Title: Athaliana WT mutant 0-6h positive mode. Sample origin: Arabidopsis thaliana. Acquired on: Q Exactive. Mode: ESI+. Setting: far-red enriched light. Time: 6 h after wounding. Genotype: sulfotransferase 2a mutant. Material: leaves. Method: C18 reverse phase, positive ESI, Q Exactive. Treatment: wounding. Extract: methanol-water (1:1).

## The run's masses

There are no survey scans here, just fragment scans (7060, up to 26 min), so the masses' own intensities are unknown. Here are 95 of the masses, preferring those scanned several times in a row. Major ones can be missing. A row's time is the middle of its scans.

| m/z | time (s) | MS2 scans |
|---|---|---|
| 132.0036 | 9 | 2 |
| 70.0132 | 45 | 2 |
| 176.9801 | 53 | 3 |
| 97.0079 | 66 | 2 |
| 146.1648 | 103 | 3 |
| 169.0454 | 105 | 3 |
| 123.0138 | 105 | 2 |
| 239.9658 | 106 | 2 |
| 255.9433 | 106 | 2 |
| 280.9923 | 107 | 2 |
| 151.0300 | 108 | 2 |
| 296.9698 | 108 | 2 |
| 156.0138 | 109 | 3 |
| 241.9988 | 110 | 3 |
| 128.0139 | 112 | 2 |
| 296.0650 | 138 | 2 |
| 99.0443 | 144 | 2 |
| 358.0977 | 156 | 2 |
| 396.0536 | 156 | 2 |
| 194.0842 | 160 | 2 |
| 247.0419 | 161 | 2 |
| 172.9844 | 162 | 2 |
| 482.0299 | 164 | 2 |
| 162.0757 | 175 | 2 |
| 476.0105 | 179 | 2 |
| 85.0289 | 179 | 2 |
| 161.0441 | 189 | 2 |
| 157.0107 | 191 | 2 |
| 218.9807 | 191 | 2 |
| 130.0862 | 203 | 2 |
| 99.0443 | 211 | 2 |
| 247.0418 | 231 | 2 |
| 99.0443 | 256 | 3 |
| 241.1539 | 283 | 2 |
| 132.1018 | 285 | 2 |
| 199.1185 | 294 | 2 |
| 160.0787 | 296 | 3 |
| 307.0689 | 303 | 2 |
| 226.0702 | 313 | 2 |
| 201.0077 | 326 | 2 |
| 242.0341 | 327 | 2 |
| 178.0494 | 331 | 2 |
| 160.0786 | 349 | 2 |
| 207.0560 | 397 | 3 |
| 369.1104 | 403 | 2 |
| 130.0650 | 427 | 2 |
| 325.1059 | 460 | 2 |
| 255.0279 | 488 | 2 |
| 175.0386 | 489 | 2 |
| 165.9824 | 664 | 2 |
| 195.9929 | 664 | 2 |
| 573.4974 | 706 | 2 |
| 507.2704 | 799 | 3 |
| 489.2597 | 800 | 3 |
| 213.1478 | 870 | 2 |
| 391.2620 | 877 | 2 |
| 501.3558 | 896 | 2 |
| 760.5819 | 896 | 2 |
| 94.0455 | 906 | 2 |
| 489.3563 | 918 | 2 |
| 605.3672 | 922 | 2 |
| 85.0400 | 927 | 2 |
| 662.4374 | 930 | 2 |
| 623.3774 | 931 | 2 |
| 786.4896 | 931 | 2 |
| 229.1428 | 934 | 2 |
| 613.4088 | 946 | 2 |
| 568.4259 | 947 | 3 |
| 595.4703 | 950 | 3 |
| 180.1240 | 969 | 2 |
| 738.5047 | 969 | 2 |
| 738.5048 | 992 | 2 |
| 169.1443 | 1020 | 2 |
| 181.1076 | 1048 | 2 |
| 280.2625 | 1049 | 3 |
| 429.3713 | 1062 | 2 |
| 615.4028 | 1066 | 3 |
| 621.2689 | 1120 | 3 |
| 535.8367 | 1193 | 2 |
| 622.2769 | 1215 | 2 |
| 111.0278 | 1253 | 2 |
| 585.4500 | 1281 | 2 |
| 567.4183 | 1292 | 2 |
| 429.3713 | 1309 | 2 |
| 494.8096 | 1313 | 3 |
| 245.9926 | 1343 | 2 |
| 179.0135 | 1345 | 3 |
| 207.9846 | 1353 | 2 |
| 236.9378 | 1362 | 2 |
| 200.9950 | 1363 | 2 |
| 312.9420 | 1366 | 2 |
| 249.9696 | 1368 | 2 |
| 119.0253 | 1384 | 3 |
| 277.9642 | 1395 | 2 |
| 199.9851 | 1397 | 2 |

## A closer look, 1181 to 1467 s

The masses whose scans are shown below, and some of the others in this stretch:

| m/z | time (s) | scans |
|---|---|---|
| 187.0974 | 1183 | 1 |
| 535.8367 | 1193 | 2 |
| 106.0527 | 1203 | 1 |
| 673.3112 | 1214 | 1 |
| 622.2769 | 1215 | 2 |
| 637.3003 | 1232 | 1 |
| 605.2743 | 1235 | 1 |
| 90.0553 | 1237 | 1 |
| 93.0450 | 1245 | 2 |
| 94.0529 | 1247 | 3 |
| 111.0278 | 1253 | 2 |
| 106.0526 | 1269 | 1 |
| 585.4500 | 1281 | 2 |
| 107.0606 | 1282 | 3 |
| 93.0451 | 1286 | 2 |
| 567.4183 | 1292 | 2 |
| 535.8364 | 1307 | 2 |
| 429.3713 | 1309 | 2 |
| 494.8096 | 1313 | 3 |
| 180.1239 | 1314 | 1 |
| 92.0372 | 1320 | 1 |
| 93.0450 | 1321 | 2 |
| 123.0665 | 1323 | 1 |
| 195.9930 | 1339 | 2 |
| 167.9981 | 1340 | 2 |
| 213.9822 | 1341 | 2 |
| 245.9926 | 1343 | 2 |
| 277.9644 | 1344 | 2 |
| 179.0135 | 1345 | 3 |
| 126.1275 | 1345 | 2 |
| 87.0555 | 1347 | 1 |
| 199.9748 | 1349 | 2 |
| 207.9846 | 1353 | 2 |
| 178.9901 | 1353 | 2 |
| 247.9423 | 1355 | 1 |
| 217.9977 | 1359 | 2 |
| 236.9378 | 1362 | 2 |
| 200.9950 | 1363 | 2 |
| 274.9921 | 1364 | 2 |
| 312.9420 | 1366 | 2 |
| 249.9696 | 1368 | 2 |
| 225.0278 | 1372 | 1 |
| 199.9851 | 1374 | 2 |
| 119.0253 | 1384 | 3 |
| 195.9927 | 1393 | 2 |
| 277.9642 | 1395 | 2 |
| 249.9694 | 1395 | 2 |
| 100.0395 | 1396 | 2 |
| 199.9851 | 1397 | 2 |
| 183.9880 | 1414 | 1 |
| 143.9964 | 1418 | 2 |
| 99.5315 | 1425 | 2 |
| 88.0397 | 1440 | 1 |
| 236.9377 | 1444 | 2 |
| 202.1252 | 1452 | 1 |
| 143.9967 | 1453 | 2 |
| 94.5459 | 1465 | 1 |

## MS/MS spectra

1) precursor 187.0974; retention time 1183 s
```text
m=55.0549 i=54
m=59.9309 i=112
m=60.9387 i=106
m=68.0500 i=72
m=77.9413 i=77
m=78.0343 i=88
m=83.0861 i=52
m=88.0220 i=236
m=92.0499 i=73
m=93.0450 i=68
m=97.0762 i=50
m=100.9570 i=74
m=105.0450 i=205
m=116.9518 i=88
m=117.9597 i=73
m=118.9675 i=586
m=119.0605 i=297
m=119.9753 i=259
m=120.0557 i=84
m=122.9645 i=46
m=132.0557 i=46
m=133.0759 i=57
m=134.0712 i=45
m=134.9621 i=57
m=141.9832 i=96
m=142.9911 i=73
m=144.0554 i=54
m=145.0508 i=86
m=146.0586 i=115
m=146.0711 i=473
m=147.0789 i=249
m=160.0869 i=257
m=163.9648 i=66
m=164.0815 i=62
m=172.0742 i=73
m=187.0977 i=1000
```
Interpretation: Ion formula C10H11N4+; adduct and structure open.
Fragment ions:
187.0977: precursor
172.0742: C9H8N4+•
160.0869: C9H10N3+
147.0789: C8H9N3+•
146.0711: C8H8N3+
146.0586: C7H6N4+•
145.0508: C7H5N4+
144.0554: C8H6N3+
134.0712: C7H8N3+
133.0759: C8H9N2+
132.0557: C7H6N3+
120.0557: C6H6N3+
119.0605: C7H7N2+
105.0450: C6H5N2+
93.0450: C5H5N2+
92.0499: C6H6N+
78.0343: C5H4N+
68.0500: C4H6N+
55.0549: C4H7+

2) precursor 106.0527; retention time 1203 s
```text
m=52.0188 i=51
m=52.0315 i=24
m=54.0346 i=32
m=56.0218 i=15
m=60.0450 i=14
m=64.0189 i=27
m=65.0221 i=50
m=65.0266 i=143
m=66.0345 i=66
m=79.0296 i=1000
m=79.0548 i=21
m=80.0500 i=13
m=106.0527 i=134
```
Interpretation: Fragments with one fitting formula: 79.0296 C4H3N2+, 66.0345 C4H4N+, 52.0188 C3H2N+.

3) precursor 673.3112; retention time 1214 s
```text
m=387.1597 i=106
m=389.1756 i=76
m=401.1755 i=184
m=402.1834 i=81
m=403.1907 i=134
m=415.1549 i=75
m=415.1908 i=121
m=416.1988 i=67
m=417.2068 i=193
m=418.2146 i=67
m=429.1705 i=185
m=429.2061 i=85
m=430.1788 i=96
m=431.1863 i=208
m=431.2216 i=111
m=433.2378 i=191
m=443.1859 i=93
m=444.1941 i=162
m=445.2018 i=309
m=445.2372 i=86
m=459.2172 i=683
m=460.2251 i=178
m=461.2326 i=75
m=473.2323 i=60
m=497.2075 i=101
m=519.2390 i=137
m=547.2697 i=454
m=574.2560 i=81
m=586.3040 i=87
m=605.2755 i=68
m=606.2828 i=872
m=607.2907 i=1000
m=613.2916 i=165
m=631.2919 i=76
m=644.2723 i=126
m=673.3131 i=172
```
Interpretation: Ranked ion formulas (unconfirmed): C39H49N2O4S2+, score 0.40. Neutral losses: C2H4O2 to 613.2916.

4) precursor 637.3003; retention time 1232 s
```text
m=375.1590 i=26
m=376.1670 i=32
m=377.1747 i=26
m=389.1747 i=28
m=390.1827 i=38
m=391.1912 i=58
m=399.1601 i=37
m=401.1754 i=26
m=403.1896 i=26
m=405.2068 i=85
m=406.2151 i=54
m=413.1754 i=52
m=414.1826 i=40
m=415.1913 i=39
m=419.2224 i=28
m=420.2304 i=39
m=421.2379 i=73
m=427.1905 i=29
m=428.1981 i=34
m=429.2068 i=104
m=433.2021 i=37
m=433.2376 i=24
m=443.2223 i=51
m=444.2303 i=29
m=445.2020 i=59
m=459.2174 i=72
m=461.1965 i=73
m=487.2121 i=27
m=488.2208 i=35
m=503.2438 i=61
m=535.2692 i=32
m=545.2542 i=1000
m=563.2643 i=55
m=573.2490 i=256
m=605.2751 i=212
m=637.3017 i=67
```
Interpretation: Likely formula C37H40N4O6 ([M+H]+, ion C37H41N4O6+). Class: Tetrapyrroles and derivatives.
Ranked candidates for C37H40N4O6 [M+H]+:
C=Cc1c(C)c2cc3[nH]c(cc4nc(c(CC(=O)OC)c5nc(cc1[nH]2)C(C)=C5C(=O)OC)C(CCC(=O)OC)C4C)c(C)c3C=C, p=19%
other, p=81%
Fragment ions:
637.3017: precursor
605.2751: C36H37N4O5+
573.2490: C35H33N4O4+
563.2643: C34H35N4O4+
545.2542: C34H33N4O3+
414.1826: C25H24N3O3+

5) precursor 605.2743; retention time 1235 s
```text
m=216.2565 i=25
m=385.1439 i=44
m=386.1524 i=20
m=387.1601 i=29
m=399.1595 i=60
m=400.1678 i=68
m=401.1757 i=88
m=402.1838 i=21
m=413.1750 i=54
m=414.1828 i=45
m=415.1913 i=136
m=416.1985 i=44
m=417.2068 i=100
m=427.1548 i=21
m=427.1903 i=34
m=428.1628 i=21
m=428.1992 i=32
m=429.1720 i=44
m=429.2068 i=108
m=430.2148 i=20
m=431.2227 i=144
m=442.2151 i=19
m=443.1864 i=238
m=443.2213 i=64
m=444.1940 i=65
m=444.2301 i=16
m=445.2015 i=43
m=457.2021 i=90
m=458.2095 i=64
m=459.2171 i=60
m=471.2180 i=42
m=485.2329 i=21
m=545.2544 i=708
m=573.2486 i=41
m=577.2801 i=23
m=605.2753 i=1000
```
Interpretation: Likely formula C36H36N4O5 ([M+H]+, ion C36H37N4O5+). Class: Tetrapyrroles and derivatives.
Fragment ions:
605.2753: precursor
573.2486: C35H33N4O4+
545.2544: C34H33N4O3+
458.2095: C27H28N3O4+
444.1940: C26H26N3O4+
427.1903: C28H27O4+
416.1985: C25H26N3O3+
414.1828: C25H24N3O3+
413.1750: C27H25O4+
399.1595: C26H23O4+
385.1439: C25H21O4+

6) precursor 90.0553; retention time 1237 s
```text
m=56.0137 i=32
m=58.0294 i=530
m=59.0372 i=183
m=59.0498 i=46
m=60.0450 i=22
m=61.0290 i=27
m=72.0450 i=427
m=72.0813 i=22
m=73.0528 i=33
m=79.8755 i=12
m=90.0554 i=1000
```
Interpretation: Likely formula C3H7NO2 ([M+H]+, ion C3H8NO2+).
Ranked candidates for C3H7NO2 [M+H]+:
Alanine, CC(N)C(=O)O, p=22%
methoxyacetamide, COCC(N)=O, p=3%
2-aminocyclopropane-1,1-diol, NC1CC1(O)O, p=3%
other, p=72%
Fragment ions:
90.0554: precursor
72.0450: C3H6NO+
61.0290: C2H5O2+
60.0450: C2H6NO+
58.0294: C2H4NO+
56.0137: C2H2NO+

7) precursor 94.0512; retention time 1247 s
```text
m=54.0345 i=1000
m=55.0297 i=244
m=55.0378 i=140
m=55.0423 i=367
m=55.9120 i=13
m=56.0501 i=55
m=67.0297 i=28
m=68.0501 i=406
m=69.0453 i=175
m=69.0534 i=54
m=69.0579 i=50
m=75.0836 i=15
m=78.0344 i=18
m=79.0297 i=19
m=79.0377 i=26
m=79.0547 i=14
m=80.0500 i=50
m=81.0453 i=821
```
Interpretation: Fragments with one fitting formula: 81.0453 C4H5N2+, 80.0500 C5H6N+, 56.0501 C3H6N+.

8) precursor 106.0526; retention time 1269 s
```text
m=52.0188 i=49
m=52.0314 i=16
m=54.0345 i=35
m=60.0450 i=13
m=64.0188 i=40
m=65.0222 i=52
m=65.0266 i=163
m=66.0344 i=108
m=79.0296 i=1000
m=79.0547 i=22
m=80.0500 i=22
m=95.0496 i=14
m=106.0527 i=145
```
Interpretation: Fragments with one fitting formula: 79.0296 C4H3N2+, 66.0344 C4H4N+.

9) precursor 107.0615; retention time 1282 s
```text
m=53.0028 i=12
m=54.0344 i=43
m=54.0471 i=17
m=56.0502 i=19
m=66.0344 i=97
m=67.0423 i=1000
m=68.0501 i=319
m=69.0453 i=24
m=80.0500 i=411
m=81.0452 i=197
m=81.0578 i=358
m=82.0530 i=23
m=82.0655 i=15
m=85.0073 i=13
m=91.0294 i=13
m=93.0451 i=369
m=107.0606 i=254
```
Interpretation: Likely formula C6H6N2 ([M+H]+, ion C6H7N2+).
Fragment ions:
107.0606: precursor
93.0451: C5H5N2+
81.0452: C4H5N2+
80.0500: C5H6N+
68.0501: C4H6N+
66.0344: C4H4N+
54.0344: C3H4N+

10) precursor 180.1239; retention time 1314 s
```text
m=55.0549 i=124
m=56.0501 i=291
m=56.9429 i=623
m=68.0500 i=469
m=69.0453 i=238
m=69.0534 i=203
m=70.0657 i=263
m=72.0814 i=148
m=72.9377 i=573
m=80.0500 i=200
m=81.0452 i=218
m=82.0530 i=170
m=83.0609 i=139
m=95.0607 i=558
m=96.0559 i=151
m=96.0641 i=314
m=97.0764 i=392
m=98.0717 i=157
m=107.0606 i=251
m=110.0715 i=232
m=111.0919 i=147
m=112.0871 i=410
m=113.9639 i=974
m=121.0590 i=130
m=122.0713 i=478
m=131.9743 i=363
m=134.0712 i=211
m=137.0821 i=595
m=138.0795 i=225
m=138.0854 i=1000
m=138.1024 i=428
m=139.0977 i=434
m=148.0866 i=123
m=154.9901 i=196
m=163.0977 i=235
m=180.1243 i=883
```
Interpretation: Ion formula probably C8H14N5+.
Fragment ions:
180.1243: precursor
163.0977: C8H11N4+
139.0977: C6H11N4+
138.1024: C7H12N3+
137.0821: C6H9N4+
134.0712: C7H8N3+
122.0713: C6H8N3+
112.0871: C5H10N3+
111.0919: C6H11N2+
110.0715: C5H8N3+
107.0606: C6H7N2+
98.0717: C4H8N3+
97.0764: C5H9N2+
96.0559: C4H6N3+
95.0607: C5H7N2+
83.0609: C4H7N2+
81.0452: C4H5N2+
80.0500: C5H6N+
72.0814: C4H10N+
70.0657: C4H8N+
69.0453: C3H5N2+
68.0500: C4H6N+
56.0501: C3H6N+
55.0549: C4H7+

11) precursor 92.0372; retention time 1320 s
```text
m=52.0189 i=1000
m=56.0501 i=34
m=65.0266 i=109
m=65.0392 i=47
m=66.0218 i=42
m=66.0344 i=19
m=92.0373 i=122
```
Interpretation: Neutral losses: HCN to 65.0266. Fragments with one fitting formula: 52.0189 C3H2N+.

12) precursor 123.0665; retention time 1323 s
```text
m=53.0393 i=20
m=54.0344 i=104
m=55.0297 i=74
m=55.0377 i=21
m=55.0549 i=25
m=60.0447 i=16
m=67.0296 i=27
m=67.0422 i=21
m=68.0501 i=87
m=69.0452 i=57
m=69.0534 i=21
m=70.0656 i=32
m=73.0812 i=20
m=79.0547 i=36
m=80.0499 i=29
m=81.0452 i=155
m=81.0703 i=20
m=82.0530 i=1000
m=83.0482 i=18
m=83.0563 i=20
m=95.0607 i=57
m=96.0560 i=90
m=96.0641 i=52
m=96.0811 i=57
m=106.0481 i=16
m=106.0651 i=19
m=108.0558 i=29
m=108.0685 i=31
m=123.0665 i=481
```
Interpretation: Ion formula C5H7N4+; adduct and structure open.
Fragment ions:
123.0665: precursor
96.0560: C4H6N3+
81.0452: C4H5N2+
69.0452: C3H5N2+
68.0501: C4H6N+
55.0297: C2H3N2+
54.0344: C3H4N+

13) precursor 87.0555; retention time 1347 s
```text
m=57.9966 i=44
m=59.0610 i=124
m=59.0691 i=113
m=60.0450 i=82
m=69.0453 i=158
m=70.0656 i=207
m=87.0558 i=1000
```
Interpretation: Neutral losses: H2O to 69.0453, HCN to 60.0450, CO to 59.0610. Fragments with one fitting formula: 69.0453 C3H5N2+, 60.0450 C2H6NO+, 59.0610 C2H7N2+.

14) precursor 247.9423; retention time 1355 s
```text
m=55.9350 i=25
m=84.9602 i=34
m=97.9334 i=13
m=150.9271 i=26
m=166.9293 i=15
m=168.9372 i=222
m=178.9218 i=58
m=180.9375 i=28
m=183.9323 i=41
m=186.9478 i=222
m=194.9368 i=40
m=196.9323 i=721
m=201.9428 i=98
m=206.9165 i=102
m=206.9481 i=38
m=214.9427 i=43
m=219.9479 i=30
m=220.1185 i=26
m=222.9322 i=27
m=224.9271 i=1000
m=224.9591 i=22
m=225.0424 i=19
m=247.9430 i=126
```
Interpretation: Reads as inorganic or metal-containing ion.

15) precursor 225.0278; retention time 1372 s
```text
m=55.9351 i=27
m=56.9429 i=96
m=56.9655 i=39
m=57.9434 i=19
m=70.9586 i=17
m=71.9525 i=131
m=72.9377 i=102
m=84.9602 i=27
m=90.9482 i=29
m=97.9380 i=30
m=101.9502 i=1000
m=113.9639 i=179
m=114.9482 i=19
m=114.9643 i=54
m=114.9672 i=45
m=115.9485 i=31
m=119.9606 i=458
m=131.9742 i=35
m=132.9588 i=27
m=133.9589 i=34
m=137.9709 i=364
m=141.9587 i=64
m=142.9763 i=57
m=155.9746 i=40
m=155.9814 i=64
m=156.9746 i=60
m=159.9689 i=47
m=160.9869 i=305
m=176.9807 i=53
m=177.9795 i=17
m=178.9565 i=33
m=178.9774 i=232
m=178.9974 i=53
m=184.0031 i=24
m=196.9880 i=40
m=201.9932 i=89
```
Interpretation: Reads as inorganic or metal-containing ion.

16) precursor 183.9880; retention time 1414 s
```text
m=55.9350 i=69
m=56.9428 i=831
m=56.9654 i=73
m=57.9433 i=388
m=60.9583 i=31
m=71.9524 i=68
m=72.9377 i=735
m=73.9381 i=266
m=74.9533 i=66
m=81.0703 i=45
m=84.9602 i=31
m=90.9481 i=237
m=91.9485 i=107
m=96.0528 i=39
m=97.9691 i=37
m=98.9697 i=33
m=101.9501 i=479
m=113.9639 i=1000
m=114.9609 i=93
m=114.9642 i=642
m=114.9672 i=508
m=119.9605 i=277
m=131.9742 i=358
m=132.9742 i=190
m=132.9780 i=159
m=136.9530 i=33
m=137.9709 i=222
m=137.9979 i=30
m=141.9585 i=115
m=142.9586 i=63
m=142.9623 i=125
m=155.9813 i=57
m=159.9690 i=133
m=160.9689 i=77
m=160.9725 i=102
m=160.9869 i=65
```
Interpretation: Reads as inorganic or metal-containing ion.

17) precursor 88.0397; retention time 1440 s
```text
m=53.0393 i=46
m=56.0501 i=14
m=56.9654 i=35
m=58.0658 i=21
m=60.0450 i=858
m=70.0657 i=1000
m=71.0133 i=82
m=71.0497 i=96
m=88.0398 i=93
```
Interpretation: Likely formula C3H5NO2 ([M+H]+, ion C3H6NO2+).

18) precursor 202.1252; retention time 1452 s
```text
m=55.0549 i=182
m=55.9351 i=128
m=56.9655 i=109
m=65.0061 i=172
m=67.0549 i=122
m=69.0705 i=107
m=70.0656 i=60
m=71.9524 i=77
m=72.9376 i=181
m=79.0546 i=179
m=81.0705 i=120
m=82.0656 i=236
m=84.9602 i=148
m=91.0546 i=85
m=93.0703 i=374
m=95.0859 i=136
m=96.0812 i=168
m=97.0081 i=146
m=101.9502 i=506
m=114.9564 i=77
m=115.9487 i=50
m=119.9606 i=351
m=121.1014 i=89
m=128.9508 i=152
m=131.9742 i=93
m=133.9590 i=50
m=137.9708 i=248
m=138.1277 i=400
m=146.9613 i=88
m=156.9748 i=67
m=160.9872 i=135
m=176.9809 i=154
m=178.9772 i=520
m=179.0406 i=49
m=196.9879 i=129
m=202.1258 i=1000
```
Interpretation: Ion formula C10H20NOS+; adduct and structure open.

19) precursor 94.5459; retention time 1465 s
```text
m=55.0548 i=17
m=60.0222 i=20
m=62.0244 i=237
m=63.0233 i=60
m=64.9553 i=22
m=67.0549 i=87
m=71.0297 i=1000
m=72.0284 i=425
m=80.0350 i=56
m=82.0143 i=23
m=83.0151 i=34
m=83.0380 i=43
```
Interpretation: No confident match or formula.

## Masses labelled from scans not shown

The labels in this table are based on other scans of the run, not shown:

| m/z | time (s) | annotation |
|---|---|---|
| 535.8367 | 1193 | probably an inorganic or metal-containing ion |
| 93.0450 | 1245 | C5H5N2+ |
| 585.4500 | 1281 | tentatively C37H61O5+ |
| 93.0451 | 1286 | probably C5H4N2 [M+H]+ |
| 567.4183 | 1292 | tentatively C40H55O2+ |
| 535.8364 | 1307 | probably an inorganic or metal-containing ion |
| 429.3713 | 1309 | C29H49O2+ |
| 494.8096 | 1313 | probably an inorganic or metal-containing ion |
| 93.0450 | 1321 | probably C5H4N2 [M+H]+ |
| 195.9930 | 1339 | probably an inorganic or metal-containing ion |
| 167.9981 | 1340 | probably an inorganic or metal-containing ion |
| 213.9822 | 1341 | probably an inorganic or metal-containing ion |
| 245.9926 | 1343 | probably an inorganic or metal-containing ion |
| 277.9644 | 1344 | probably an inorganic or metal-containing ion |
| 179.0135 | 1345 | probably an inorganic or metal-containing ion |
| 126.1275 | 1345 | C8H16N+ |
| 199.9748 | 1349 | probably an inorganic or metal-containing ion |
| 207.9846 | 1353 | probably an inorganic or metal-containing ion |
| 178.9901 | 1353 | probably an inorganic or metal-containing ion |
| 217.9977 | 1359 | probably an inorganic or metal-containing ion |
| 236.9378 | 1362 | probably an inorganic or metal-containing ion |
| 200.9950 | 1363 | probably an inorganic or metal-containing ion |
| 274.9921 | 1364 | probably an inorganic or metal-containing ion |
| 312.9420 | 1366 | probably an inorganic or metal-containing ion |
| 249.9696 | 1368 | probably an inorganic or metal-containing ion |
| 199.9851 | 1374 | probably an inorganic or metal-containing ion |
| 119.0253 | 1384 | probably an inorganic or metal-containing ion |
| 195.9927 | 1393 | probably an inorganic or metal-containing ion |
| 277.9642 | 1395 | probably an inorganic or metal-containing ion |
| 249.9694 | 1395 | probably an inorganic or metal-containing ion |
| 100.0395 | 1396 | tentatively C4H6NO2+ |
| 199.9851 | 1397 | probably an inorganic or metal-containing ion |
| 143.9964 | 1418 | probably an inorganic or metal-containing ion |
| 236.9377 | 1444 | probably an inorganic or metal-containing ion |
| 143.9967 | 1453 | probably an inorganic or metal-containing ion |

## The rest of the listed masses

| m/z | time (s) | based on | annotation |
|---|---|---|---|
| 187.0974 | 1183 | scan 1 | C10H11N4+ |
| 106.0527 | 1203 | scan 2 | unknown |
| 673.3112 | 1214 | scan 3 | unknown |
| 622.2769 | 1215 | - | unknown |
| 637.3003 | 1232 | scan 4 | probably C37H40N4O6 [M+H]+ |
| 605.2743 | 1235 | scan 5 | probably C36H36N4O5 [M+H]+ |
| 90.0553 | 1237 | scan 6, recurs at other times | probably C3H7NO2 [M+H]+ (perhaps background, or a peak's tail) |
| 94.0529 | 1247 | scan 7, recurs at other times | unknown (perhaps background, or a peak's tail) |
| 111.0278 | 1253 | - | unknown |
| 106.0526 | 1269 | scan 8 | unknown |
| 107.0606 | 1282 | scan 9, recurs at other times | probably C6H6N2 [M+H]+ (perhaps background, or a peak's tail) |
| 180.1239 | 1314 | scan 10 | tentatively C8H14N5+ |
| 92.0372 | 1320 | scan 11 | unknown |
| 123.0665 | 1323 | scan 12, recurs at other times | C5H7N4+ (perhaps background, or a peak's tail) |
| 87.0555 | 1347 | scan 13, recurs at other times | unknown (perhaps background, or a peak's tail) |
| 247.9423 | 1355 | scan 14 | probably an inorganic or metal-containing ion |
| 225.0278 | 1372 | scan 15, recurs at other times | probably an inorganic or metal-containing ion (perhaps background, or a peak's tail) |
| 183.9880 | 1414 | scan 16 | probably an inorganic or metal-containing ion |
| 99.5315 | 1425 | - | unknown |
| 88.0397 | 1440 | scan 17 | probably C3H5NO2 [M+H]+ |
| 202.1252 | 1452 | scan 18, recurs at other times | probably C10H20NOS+ (perhaps background, or a peak's tail) |
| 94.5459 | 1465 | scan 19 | unknown |